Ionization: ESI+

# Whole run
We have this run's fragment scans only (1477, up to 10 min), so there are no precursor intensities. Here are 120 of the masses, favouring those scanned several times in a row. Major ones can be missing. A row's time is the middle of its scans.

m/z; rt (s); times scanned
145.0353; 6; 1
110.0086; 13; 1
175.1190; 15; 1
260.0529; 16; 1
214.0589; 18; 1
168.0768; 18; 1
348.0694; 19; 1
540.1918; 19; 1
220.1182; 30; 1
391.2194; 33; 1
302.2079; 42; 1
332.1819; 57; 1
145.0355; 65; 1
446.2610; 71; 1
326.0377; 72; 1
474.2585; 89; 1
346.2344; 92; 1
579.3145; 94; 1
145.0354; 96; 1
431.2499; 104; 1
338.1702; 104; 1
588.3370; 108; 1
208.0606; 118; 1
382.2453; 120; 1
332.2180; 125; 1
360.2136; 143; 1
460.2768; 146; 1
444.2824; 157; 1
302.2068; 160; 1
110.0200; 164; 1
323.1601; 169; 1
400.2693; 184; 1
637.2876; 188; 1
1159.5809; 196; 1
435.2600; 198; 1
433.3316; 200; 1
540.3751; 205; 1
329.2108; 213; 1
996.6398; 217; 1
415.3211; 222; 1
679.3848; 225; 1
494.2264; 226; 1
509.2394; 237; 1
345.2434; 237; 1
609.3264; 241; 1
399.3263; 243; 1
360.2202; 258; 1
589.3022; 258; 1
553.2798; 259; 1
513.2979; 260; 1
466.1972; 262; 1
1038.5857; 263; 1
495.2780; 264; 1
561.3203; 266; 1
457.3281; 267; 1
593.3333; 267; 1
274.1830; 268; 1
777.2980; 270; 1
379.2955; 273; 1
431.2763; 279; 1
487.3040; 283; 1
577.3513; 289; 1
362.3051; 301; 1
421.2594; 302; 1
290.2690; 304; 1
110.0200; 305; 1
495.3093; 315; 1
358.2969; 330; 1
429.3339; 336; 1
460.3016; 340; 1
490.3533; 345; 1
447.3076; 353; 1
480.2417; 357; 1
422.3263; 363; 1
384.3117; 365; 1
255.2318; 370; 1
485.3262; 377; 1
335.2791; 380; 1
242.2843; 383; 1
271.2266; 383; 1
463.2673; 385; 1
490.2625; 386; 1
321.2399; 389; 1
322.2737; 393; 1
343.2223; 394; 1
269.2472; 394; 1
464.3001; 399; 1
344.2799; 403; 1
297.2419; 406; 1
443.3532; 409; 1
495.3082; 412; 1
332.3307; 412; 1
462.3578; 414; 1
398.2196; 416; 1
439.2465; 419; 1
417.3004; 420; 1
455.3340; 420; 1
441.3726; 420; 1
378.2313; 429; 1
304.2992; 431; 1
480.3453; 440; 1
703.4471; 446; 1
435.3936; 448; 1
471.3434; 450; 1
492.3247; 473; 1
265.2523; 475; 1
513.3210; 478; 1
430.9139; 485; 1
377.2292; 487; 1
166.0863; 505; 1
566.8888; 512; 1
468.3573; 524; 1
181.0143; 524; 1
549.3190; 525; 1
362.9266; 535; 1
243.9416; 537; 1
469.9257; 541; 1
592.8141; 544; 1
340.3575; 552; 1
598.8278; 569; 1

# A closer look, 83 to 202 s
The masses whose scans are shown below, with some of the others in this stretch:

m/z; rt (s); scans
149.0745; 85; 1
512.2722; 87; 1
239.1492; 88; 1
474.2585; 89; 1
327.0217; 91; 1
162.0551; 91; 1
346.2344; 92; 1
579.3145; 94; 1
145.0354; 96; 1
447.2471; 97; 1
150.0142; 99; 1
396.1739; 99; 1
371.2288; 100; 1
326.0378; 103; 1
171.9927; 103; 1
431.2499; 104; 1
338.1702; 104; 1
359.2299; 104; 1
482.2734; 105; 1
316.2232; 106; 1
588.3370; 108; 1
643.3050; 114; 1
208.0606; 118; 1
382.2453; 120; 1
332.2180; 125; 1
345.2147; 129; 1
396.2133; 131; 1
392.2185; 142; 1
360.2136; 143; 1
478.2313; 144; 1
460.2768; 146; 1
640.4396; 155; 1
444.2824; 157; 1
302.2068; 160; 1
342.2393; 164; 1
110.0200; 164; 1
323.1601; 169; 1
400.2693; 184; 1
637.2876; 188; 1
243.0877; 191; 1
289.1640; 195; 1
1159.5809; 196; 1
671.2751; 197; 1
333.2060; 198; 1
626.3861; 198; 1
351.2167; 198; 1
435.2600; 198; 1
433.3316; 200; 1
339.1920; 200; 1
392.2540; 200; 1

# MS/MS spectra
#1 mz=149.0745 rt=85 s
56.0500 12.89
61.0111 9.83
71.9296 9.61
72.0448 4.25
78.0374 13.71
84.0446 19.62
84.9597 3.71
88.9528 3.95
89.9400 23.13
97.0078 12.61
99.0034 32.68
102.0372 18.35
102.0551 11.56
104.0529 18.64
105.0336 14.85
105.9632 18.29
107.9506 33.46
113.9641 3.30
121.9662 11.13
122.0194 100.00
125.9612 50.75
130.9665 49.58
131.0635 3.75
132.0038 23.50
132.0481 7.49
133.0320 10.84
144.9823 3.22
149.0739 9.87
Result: Ion formula probably C5H13N2OS+. The call may need more than this one scan. Some main peaks are unassigned, so the spectrum may be mixed.

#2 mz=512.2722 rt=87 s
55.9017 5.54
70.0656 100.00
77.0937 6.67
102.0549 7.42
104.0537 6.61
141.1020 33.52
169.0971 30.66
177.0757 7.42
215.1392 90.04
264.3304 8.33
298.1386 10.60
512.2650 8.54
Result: Fragments with one fitting formula: 102.0549 C4H8NO2+, 70.0656 C4H8N+. Often a marker: 70.0656 (proline immonium); isomers are possible. No formula scored well. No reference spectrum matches.

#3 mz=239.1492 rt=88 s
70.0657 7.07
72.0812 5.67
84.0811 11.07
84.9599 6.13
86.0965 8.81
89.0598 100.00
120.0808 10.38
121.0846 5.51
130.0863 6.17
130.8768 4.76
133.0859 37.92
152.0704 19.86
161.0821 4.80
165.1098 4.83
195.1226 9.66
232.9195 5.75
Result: Fragments with one fitting formula: 120.0808 C8H10N+, 89.0598 C4H9O2+, 86.0965 C5H12N+, 84.0811 C5H10N+, 72.0812 C4H10N+, 70.0657 C4H8N+. Often a marker: 89.0598 (polyethylene glycol unit); isomers are possible. No formula scored well. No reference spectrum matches.

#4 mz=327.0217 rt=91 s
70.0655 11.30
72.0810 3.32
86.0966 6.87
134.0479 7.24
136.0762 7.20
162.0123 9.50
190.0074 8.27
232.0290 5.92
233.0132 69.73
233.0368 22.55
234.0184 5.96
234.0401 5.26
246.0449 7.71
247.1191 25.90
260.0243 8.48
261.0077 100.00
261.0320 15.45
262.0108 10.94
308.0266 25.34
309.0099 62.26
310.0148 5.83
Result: Ion formula probably C11H11N4O4S2+.
Possible structures for C11H10N4O4S2 [M+H]+ (probability):
- Hirudonucleodisulfide b, CSc1c(C(O)CO)sc2nc3[nH]c(=O)[nH]c(=O)c3nc12: 0.24
- none of these: 0.76
Assigned peaks:
- 136.0762 C8H10NO+
- 162.0123 C7H4N3S+
- 233.0132 C9H5N4O2S+
- 233.0368 C11H9N2O2S+
- 309.0099 C11H9N4O3S2+

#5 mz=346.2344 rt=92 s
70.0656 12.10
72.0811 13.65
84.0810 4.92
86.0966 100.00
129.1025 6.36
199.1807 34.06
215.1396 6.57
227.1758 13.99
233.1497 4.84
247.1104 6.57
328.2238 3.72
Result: Tentatively Leu-Leu-Thr, CC(C)CC(N)C(=O)NC(CC(C)C)C(=O)NC(C(=O)O)C(C)O or a related isomer (C16H31N3O5, [M+H]+).
Assigned peaks:
- 70.0656 C4H8N+
- 72.0811 C4H10N+
- 84.0810 C5H10N+
- 86.0966 C5H12N+
- 129.1025 C6H13N2O+
- 199.1807 C11H23N2O+
- 215.1396 C10H19N2O3+
- 227.1758 C12H23N2O2+
- 233.1497 C10H21N2O4+

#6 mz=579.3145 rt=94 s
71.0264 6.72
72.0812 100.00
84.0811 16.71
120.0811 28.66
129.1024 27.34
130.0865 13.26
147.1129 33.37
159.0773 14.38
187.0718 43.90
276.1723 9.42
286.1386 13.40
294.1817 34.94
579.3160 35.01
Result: Fragments with one fitting formula: 147.1129 C6H15N2O2+, 120.0811 C8H10N+, 84.0811 C5H10N+, 72.0812 C4H10N+. Often a marker: 120.0811 (phenylalanine immonium), 84.0811 (lysine or pipecolate immonium); isomers are possible. No formula scored well. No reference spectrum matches.

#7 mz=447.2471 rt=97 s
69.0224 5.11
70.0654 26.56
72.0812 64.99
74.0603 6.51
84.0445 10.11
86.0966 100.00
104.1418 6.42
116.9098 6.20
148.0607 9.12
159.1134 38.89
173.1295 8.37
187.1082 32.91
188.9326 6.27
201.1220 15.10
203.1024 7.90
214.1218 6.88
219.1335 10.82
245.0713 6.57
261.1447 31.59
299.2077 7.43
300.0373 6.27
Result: Fragments with one fitting formula: 86.0966 C5H12N+, 84.0445 C4H6NO+, 74.0603 C3H8NO+, 72.0812 C4H10N+, 70.0654 C4H8N+. Often a marker: 86.0966 (leucine or isoleucine immonium), 70.0654 (proline immonium); isomers are possible. No formula scored well. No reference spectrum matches.

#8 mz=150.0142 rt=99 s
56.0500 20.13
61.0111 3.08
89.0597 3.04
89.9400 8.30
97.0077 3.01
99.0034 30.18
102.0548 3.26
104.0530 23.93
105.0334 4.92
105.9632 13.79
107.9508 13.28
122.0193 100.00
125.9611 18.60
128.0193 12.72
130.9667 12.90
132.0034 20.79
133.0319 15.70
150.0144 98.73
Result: Precursor loses H2O to 132.0034, CO to 122.0193. No formula scored well. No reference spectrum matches.

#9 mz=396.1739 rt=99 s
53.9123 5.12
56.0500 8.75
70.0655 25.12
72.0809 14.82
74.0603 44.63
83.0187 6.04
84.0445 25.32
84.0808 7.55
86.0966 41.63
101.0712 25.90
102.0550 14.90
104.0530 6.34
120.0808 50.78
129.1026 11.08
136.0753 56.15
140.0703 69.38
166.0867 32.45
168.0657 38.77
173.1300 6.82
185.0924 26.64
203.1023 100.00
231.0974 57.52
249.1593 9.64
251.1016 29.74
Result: Tentatively Thr-Glu-Phe, CC(O)C(N)C(=O)NC(CCC(=O)O)C(=O)NC(Cc1ccccc1)C(=O)O or a related isomer (C18H25N3O7, [M+H]+).
Assigned peaks:
- 56.0500 C3H6N+
- 70.0655 C4H8N+
- 72.0809 C4H10N+
- 74.0603 C3H8NO+
- 84.0445 C4H6NO+
- 84.0808 C5H10N+
- 86.0966 C5H12N+
- 101.0712 C4H9N2O+
- 102.0550 C4H8NO2+
- 120.0808 C8H10N+
- 129.1026 C6H13N2O+
- 136.0753 C8H10NO+
- 140.0703 C7H10NO2+
- 166.0867 C9H12NO2+
- 168.0657 C8H10NO3+
- 185.0924 C8H13N2O3+
- 203.1023 C8H15N2O4+
- 231.0974 C9H15N2O5+
- 249.1593 C14H21N2O2+
- 251.1016 C12H15N2O4+

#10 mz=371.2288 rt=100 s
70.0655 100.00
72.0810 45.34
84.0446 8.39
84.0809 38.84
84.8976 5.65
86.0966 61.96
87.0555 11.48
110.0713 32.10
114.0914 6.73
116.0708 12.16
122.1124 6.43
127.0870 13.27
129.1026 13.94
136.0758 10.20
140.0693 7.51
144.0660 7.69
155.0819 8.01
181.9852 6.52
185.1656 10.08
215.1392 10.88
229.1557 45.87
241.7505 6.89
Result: The ion is C17H31N4O5+. A better scan would help confirm this.
Possible structures (probability):
- Glu-Lys-Leu, CC(C)CC(NC(=O)C(CCCCN)NC(=O)C(N)CCC(=O)O)C(=O)O as [M+H-H2O]+: 0.04
- CC(C)CC(NC(=O)C(CCCCN)NC(=O)C1CCC(=O)N1)C(=O)O as [M+H]+ (in silico): 0.03
- Glu-Lys-Ile, CCC(C)C(NC(=O)C(CCCCN)NC(=O)C(N)CCC(=O)O)C(=O)O as [M+H-H2O]+: 0.03
- none of these: 0.90
Assigned peaks:
- 70.0655 C4H8N+
- 72.0810 C4H10N+
- 84.0446 C4H6NO+
- 84.0809 C5H10N+
- 86.0966 C5H12N+
- 87.0555 C3H7N2O+
- 110.0713 C5H8N3+
- 114.0914 C6H12NO+
- 116.0708 C5H10NO2+
- 127.0870 C6H11N2O+
- 129.1026 C6H13N2O+
- 136.0758 C8H10NO+
- 144.0660 C6H10NO3+
- 155.0819 C7H11N2O2+
- 185.1656 C10H21N2O+
- 215.1392 C10H19N2O3+
- 229.1557 C11H21N2O3+

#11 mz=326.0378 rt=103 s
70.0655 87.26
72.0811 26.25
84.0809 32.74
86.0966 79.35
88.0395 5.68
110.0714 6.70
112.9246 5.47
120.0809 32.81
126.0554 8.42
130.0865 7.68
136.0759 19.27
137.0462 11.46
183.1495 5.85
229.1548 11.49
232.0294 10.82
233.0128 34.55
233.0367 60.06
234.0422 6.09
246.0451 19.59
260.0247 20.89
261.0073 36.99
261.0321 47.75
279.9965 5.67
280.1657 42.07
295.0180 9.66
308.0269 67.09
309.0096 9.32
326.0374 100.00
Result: C11H12N5O3S2+; most likely C11H11N5O3S2 as [M+H]+. No structure assigned.
Possible structures for C11H11N5O3S2 [M+H]+ (probability):
- Urothion, CSc1c(C(O)CO)sc2nc3nc(N)[nH]c(=O)c3nc12: 0.48
- none of these: 0.52
Assigned peaks:
- 70.0655 C4H8N+
- 88.0395 C3H6NO2+
- 110.0714 C5H8N3+
- 120.0809 C8H10N+
- 126.0554 C6H8NO2+
- 136.0759 C8H10NO+
- 137.0462 C5H5N4O+
- 232.0294 C9H6N5OS+
- 233.0128 C9H5N4O2S+
- 246.0451 C10H8N5OS+
- 260.0247 C10H6N5O2S+
- 261.0321 C10H7N5O2S+•
- 279.9965 C9H6N5O2S2+
- 295.0180 C10H9N5O2S2+•
- 308.0269 C11H10N5O2S2+
- 309.0096 C11H9N4O3S2+
- 326.0374 C11H12N5O3S2+ precursor

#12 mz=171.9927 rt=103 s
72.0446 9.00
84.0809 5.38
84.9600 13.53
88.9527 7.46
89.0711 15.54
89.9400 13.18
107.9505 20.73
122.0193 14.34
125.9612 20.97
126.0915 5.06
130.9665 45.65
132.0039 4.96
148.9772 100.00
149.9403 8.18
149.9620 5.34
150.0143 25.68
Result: Likely inorganic or metal-containing ion.

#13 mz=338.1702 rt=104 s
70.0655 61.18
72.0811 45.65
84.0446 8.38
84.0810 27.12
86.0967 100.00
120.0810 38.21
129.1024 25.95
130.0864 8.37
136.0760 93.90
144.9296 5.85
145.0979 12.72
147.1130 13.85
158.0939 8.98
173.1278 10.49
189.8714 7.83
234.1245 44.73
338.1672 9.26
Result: Fragments with one fitting formula: 120.0810 C8H10N+, 86.0967 C5H12N+, 84.0810 C5H10N+, 84.0446 C4H6NO+, 72.0811 C4H10N+, 70.0655 C4H8N+. Often a marker: 120.0810 (phenylalanine immonium), 86.0967 (leucine or isoleucine immonium), 84.0810 (lysine or pipecolate immonium); isomers are possible. Tentative formulas, best first: C16H24N3O5+, score 0.47. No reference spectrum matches.

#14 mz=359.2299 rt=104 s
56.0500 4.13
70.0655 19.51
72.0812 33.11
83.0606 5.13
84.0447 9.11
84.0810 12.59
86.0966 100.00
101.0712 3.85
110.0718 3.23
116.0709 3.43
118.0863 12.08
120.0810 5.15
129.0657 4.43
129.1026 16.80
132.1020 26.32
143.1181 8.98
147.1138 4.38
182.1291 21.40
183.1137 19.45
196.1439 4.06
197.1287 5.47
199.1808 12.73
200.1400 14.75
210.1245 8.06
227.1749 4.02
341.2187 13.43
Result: Tentatively Gln-Val-Leu, CC(C)CC(NC(=O)C(NC(=O)C(N)CCC(N)=O)C(C)C)C(=O)O or a related isomer (C16H30N4O5, [M+H]+).
Possible structures for C16H30N4O5 [M+H]+ (probability):
- Gln-Val-Leu, CC(C)CC(NC(=O)C(NC(=O)C(N)CCC(N)=O)C(C)C)C(=O)O: 0.33
- Gln-Val-Ile, CCC(C)C(NC(=O)C(NC(=O)C(N)CCC(N)=O)C(C)C)C(=O)O: 0.12
- none of these: 0.55
Assigned peaks:
- 56.0500 C3H6N+
- 70.0655 C4H8N+
- 72.0812 C4H10N+
- 83.0606 C4H7N2+
- 84.0447 C4H6NO+
- 84.0810 C5H10N+
- 86.0966 C5H12N+
- 118.0863 C5H12NO2+
- 120.0810 C8H10N+
- 129.0657 C5H9N2O2+
- 129.1026 C6H13N2O+
- 132.1020 C6H14NO2+
- 143.1181 C7H15N2O+
- 147.1138 C6H15N2O2+
- 182.1291 C9H16N3O+
- 183.1137 C9H15N2O2+
- 196.1439 C10H18N3O+
- 197.1287 C10H17N2O2+
- 199.1808 C11H23N2O+
- 200.1400 C9H18N3O2+
- 210.1245 C10H16N3O2+
- 227.1749 C12H23N2O2+
- 341.2187 C16H29N4O4+

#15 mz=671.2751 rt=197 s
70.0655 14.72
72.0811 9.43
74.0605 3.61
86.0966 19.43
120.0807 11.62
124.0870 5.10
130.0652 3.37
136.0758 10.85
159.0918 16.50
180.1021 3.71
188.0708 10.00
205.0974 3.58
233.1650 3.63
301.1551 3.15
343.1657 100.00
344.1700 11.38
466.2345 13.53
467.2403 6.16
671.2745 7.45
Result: Fragments with one fitting formula: 159.0918 C10H11N2+, 120.0807 C8H10N+, 86.0966 C5H12N+, 72.0811 C4H10N+, 70.0655 C4H8N+. Often a marker: 159.0918 (tryptophan immonium), 86.0966 (leucine or isoleucine immonium); isomers are possible. No formula scored well. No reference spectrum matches.

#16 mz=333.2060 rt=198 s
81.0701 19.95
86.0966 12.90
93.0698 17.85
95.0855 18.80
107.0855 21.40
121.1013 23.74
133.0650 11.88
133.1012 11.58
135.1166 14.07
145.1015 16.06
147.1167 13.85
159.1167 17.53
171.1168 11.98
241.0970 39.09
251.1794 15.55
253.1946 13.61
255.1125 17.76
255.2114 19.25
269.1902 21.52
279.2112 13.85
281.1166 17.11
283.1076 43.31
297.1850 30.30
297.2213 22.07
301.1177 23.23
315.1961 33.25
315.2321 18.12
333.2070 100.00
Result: Precursor loses H2O to 315.1961, 2 H2O to 297.1850, CH2O2 + H2O to 269.1902. Fragments with one fitting formula: 171.1168 C13H15+, 159.1167 C12H15+, 147.1167 C11H15+, 145.1015 C11H13+, 135.1166 C10H15+, 133.1012 C10H13+, 121.1013 C9H13+, 107.0855 C8H11+, 95.0855 C7H11+, 93.0698 C7H9+, 86.0966 C5H12N+, 81.0701 C6H9+. Often a marker: 86.0966 (leucine or isoleucine immonium); isomers are possible. No formula scored well. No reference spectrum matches.

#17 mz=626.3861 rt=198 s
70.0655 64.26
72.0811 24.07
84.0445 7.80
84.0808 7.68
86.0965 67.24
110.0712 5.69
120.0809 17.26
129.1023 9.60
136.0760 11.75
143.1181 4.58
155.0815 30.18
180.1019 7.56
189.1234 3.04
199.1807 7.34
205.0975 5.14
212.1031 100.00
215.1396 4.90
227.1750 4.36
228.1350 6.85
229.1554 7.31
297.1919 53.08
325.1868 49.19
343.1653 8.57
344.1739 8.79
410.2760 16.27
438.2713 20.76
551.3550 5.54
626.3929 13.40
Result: Tentatively CCC(C)C(NC(=O)CNC(=O)C(CC(C)C)NC(=O)C1CCCN1)C(=O)NC(C(=O)NCC(=O)NCC(=O)O)C(C)CC or a related isomer (C29H51N7O8, [M+H]+). Class: Polypeptides.
Assigned peaks:
- 70.0655 C4H8N+
- 72.0811 C4H10N+
- 84.0445 C4H6NO+
- 84.0808 C5H10N+
- 86.0965 C5H12N+
- 110.0712 C5H8N3+
- 120.0809 C8H10N+
- 129.1023 C6H13N2O+
- 136.0760 C8H10NO+
- 143.1181 C7H15N2O+
- 155.0815 C7H11N2O2+
- 180.1019 C10H14NO2+
- 199.1807 C11H23N2O+
- 205.0975 C11H13N2O2+
- 212.1031 C9H14N3O3+
- 215.1396 C10H19N2O3+
- 227.1750 C12H23N2O2+
- 228.1350 C10H18N3O3+
- 229.1554 C11H21N2O3+
- 438.2713 C21H36N5O5+
- 551.3550 C27H47N6O6+
- 626.3929 C29H52N7O8+ precursor

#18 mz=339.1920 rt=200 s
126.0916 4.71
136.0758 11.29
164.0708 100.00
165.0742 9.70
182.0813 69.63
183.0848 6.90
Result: Tentative formulas, best first: C17H27N2O5+, score 0.49. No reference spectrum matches.

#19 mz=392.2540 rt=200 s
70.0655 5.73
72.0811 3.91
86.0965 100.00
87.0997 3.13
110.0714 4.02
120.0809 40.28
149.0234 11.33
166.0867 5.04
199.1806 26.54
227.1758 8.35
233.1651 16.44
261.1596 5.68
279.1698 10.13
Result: C21H34N3O4+; most likely C21H33N3O4 as [M+H]+. No structure assigned. Class: Polypeptides.
Possible structures for C21H33N3O4 [M+H]+ (probability):
- Leu-Leu-Phe, CC(C)CC(N)C(=O)NC(CC(C)C)C(=O)NC(Cc1ccccc1)C(=O)O: 0.14
- Ile-Leu-Phe, CCC(C)C(N)C(=O)NC(CC(C)C)C(=O)NC(Cc1ccccc1)C(=O)O: 0.05
- Ile-Ile-Phe, CCC(C)C(N)C(=O)NC(C(=O)NC(Cc1ccccc1)C(=O)O)C(C)CC: 0.04
- Leu-Ile-Phe, CCC(C)C(NC(=O)C(N)CC(C)C)C(=O)NC(Cc1ccccc1)C(=O)O: 0.03
- none of these: 0.74
Assigned peaks:
- 70.0655 C4H8N+
- 86.0965 C5H12N+
- 110.0714 C5H8N3+
- 120.0809 C8H10N+
- 149.0234 C8H5O3+
- 166.0867 C9H12NO2+
- 199.1806 C11H23N2O+
- 227.1758 C12H23N2O2+
- 233.1651 C14H21N2O+
- 261.1596 C15H21N2O2+
- 279.1698 C15H23N2O3+

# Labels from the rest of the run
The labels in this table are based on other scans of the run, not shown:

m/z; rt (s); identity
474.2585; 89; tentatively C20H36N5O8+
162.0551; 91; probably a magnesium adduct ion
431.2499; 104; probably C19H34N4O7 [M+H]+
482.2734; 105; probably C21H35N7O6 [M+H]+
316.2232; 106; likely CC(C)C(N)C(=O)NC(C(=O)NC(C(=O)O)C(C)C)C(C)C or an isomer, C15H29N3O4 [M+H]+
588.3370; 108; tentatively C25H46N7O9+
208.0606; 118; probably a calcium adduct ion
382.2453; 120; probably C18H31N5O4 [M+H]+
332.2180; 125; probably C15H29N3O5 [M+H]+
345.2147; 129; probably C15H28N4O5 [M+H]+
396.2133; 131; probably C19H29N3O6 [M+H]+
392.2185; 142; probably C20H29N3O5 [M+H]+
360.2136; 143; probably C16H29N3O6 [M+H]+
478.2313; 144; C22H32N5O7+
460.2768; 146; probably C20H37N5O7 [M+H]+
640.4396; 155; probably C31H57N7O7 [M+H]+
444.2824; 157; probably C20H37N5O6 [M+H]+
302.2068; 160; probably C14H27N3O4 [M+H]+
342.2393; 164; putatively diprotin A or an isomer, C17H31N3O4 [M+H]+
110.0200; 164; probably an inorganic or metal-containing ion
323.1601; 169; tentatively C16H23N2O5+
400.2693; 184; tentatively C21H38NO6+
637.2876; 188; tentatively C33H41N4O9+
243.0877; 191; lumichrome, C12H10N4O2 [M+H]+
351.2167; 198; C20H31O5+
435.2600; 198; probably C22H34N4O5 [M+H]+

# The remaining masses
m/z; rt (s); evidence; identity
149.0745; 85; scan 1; tentatively C5H13N2OS+ (the spectrum may be mixed)
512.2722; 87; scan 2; unassigned
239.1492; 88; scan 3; unassigned
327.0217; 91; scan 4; tentatively C11H11N4O4S2+
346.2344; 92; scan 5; tentatively Leu-Leu-Thr or an isomer, C16H31N3O5 [M+H]+
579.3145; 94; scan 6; unassigned
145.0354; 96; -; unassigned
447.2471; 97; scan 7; unassigned
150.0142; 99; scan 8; unassigned
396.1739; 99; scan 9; tentatively Thr-Glu-Phe or an isomer, C18H25N3O7 [M+H]+
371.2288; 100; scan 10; probably C17H31N4O5+
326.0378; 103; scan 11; probably C11H11N5O3S2 [M+H]+
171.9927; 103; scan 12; probably an inorganic or metal-containing ion
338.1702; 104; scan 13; unassigned
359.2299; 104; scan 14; tentatively Gln-Val-Leu or an isomer, C16H30N4O5 [M+H]+
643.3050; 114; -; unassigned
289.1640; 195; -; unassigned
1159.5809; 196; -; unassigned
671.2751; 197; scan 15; unassigned
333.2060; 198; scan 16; unassigned
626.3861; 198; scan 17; tentatively CCC(C)C(NC(=O)CNC(=O)C(CC(C)C)NC(=O)C1CCCN1)C(=O)NC(C(=O)NCC(=O)NCC(=O)O)C(C)CC or an isomer, C29H51N7O8 [M+H]+
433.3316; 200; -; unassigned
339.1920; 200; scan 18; unassigned
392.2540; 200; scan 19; probably C21H33N3O4 [M+H]+